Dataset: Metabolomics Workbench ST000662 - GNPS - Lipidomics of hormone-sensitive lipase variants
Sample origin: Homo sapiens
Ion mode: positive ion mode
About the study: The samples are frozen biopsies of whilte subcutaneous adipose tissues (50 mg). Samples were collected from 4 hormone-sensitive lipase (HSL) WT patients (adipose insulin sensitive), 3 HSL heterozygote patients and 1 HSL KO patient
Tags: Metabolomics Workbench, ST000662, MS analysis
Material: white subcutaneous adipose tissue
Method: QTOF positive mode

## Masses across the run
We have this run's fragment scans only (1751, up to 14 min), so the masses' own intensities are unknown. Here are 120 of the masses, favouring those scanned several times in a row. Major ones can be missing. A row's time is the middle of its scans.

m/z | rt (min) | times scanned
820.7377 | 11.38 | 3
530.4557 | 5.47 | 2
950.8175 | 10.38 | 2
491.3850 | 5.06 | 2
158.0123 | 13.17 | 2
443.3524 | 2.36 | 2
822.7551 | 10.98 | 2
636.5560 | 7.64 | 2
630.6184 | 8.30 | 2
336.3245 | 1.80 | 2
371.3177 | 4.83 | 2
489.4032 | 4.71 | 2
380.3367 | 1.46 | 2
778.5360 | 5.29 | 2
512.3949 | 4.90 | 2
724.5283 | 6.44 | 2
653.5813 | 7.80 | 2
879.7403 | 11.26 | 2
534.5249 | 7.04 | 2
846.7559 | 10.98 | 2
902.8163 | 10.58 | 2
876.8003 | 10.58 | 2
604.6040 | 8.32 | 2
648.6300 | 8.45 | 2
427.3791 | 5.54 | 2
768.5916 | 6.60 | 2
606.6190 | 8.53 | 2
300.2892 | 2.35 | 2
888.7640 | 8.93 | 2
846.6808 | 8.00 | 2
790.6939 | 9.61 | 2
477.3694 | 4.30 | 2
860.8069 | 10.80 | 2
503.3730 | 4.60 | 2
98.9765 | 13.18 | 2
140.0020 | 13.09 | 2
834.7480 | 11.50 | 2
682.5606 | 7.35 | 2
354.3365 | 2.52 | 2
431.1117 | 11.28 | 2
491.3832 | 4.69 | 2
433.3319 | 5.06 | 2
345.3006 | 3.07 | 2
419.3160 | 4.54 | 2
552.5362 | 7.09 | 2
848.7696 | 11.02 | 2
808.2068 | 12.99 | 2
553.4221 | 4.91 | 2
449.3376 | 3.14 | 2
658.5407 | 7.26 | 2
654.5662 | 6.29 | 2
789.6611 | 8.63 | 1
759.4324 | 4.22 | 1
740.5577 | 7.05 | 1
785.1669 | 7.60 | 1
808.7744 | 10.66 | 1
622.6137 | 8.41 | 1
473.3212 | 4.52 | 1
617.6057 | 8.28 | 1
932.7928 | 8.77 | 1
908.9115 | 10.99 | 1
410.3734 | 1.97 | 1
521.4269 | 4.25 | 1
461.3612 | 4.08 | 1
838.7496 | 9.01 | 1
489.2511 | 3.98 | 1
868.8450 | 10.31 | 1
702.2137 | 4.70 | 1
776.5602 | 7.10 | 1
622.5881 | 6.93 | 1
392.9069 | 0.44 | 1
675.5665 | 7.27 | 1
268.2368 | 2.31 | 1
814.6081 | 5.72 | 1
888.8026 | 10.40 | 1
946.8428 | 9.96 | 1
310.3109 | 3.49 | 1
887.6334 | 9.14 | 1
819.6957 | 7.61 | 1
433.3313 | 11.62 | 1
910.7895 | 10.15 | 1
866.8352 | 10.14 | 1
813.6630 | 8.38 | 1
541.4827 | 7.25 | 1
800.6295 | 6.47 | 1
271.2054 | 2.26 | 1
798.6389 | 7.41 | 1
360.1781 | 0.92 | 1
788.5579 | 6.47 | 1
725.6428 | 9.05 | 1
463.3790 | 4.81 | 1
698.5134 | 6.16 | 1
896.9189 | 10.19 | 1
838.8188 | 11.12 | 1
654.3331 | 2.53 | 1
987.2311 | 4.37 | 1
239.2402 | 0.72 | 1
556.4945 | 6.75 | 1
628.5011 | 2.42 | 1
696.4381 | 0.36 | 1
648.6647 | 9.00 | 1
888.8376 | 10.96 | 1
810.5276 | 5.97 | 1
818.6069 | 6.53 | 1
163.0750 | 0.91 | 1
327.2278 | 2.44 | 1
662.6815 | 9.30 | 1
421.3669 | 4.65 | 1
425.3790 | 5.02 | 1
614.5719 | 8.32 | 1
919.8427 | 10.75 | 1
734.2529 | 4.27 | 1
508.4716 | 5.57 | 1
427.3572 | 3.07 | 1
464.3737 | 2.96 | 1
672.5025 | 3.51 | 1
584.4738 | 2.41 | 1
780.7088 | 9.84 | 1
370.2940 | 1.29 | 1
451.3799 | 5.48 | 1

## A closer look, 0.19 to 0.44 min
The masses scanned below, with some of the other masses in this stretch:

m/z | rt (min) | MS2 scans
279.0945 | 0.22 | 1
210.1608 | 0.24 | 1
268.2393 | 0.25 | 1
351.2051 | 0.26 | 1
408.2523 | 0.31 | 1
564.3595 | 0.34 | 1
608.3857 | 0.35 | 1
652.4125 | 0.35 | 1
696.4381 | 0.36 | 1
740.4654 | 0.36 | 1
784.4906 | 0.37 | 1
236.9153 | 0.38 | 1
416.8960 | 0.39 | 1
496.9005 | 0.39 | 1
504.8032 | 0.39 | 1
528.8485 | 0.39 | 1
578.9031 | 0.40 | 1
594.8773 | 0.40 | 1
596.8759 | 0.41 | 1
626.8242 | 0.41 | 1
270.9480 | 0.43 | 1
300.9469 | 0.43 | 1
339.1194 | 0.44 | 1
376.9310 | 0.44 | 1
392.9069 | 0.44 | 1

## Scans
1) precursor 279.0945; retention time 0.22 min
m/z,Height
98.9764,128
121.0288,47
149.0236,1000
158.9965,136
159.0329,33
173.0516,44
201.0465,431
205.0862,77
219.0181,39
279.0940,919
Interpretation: Ion formula C18H16OP+; adduct and structure open.

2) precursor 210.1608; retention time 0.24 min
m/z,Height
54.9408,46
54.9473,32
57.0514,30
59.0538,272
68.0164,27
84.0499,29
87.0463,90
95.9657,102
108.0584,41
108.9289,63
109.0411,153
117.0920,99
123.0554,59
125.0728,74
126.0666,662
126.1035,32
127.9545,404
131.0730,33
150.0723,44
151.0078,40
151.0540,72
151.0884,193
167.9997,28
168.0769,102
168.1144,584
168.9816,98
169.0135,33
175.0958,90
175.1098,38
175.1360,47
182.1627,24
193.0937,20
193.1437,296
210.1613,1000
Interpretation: Best ion formula, uncertain: C11H20N3O+. This spectrum alone may not be enough to confirm it.

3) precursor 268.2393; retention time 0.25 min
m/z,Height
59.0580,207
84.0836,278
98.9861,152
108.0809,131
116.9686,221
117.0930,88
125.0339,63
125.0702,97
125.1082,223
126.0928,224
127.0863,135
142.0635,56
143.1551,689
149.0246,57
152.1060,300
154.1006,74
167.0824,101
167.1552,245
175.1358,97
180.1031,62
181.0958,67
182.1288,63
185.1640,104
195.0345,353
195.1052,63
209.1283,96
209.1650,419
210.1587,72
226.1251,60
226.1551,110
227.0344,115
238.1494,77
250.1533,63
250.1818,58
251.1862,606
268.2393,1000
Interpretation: Neutral losses: C3H9N to 209.1650. Fragments with one fitting formula: 167.1552 C10H19N2+, 143.1551 C8H19N2+, 126.0928 C7H12NO+, 125.1082 C7H13N2+, 108.0809 C7H10N+.

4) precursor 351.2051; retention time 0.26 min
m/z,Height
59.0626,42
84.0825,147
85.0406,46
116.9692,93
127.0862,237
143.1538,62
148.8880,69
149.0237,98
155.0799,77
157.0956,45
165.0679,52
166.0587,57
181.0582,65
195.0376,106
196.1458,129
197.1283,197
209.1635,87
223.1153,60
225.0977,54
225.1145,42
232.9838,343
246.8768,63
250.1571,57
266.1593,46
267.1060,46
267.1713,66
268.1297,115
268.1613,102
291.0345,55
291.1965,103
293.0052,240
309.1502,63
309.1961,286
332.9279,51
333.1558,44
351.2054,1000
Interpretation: Neutral losses: C2H2O to 309.1961. Fragments with one fitting formula: 143.1538 C8H19N2+, 85.0406 C3H5N2O+.

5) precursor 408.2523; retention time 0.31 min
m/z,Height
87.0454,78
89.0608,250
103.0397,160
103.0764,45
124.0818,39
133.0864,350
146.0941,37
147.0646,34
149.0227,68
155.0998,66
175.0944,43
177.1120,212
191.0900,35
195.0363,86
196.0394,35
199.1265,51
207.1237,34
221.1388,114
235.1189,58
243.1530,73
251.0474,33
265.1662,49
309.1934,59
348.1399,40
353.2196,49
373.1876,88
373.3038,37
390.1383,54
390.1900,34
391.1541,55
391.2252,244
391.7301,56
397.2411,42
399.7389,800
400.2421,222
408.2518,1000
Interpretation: Neutral losses: NH3 to 391.2252. Fragments with one fitting formula: 103.0764 C5H11O2+, 103.0397 C4H7O3+, 89.0608 C4H9O2+, 87.0454 C4H7O2+.

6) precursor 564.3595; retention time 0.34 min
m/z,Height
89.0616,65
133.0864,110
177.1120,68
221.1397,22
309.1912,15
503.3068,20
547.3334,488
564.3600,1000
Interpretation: Likely dodecaethylene glycol, OCCOCCOCCOCCOCCOCCOCCOCCOCCOCCOCCOCCO (C24H50O13, [M+NH4]+). Confidence 0.80. Class: Organooxygen compounds.
Peak formulas, by exact mass:
133.0864 C6H13O3+
177.1120 C8H17O4+
221.1397 C10H21O5+
503.3068 C22H47O12+
547.3334 C24H51O13+
564.3600 C24H54NO13+ precursor
Candidates for C24H50O13 [M+NH4]+, with the chance of each:
0.80 dodecaethylene glycol, OCCOCCOCCOCCOCCOCCOCCOCCOCCOCCOCCOCCO
0.20 other

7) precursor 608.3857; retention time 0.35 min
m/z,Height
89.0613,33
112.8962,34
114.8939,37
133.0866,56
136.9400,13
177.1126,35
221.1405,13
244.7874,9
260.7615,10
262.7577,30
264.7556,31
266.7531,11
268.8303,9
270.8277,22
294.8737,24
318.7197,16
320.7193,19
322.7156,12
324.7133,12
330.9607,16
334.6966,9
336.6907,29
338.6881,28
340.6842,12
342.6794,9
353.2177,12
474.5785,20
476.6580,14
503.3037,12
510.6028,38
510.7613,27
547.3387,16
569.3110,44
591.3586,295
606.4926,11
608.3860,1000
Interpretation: Likely HO-PEG13-OH, OCCOCCOCCOCCOCCOCCOCCOCCOCCOCCOCCOCCOCCO (C26H54O14, [M+NH4]+). Confidence 0.80. Class: Organooxygen compounds. This scan alone may not settle the call.
Peak formulas, by exact mass:
133.0866 C6H13O3+
177.1126 C8H17O4+
221.1405 C10H21O5+
591.3586 C26H55O14+
608.3860 C26H58NO14+ precursor
Candidates for C26H54O14 [M+NH4]+, with the chance of each:
0.80 HO-PEG13-OH, OCCOCCOCCOCCOCCOCCOCCOCCOCCOCCOCCOCCOCCO
0.20 other

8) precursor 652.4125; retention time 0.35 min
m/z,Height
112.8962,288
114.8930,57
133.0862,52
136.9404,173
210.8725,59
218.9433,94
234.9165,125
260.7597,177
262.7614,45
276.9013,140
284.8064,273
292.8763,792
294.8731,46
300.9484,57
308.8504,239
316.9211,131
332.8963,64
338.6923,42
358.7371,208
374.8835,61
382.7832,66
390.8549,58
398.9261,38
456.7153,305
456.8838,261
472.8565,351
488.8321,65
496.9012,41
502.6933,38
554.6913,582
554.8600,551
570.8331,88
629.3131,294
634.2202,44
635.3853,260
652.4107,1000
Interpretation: Ion formula C28H62NO15+; adduct and structure open. This scan alone may not settle the call. Some main peaks are unassigned, so the spectrum may be mixed.

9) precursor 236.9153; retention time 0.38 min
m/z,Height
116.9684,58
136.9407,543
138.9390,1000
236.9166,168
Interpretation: Likely inorganic or metal-containing ion. Confidence 0.80.

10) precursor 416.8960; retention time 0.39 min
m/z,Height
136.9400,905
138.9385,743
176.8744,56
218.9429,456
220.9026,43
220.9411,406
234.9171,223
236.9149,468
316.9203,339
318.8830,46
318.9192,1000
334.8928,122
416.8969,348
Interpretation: Likely inorganic or metal-containing ion. Confidence 0.80.

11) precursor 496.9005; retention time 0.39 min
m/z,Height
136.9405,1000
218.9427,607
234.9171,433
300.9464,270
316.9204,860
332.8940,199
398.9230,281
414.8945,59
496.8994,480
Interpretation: Likely inorganic or metal-containing ion. Confidence 0.80.

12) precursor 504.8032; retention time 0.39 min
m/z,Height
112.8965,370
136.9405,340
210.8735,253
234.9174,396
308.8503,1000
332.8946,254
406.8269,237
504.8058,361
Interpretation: Likely inorganic or metal-containing ion. Confidence 0.80.

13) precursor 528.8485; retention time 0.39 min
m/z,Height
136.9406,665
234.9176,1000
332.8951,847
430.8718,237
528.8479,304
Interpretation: Likely inorganic or metal-containing ion. Confidence 0.80.

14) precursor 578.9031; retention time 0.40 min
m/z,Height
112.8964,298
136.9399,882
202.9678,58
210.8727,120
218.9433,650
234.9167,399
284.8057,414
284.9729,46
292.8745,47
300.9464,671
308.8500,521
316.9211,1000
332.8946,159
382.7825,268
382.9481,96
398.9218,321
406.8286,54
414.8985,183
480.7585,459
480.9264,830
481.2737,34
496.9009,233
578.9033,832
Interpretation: Likely inorganic or metal-containing ion. Confidence 0.80.

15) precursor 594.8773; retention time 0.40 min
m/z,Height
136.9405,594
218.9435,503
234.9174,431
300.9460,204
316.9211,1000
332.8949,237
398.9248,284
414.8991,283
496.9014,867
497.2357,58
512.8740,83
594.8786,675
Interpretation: Likely inorganic or metal-containing ion. Confidence 0.80.

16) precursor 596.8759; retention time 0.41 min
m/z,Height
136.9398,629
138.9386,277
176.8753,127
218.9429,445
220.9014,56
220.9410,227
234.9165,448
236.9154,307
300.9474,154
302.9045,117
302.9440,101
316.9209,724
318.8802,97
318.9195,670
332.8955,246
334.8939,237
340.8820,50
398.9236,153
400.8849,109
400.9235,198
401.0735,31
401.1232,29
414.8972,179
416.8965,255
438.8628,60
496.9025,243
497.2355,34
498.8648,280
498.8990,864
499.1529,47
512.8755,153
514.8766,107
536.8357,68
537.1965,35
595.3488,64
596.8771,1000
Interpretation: Likely inorganic or metal-containing ion. Confidence 0.80.

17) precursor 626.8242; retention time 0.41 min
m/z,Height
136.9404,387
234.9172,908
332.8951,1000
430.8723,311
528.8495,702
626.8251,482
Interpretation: Likely inorganic or metal-containing ion. Confidence 0.80.

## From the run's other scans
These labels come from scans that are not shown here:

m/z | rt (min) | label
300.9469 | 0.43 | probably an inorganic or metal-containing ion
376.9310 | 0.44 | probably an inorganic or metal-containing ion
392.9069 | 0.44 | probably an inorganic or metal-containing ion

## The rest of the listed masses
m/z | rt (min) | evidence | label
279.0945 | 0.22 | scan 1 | probably C18H16OP+
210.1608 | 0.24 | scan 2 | tentatively C11H20N3O+
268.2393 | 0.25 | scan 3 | unknown
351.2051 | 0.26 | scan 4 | unknown
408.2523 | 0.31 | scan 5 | unknown
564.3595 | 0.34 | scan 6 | likely dodecaethylene glycol, C24H50O13 [M+NH4]+, usually a lab contaminant
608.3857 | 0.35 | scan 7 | likely HO-PEG13-OH, C26H54O14 [M+NH4]+, usually a lab contaminant
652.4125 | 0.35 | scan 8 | probably C28H62NO15+ (the spectrum may be mixed), in a PEG-type series, so probably a contaminant
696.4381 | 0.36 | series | likely an ethoxylated polymer, in a series with steps of C2H4O
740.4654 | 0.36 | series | likely an ethoxylated polymer, in a series with steps of C2H4O
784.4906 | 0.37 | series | likely an ethoxylated polymer, in a series with steps of C2H4O
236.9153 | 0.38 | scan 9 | probably an inorganic or metal-containing ion
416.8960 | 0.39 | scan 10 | probably an inorganic or metal-containing ion
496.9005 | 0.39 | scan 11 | probably an inorganic or metal-containing ion
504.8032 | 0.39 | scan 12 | probably an inorganic or metal-containing ion
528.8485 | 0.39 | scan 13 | probably an inorganic or metal-containing ion
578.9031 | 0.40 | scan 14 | probably an inorganic or metal-containing ion
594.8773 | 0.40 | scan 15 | probably an inorganic or metal-containing ion
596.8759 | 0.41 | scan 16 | probably an inorganic or metal-containing ion
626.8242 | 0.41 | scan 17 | probably an inorganic or metal-containing ion
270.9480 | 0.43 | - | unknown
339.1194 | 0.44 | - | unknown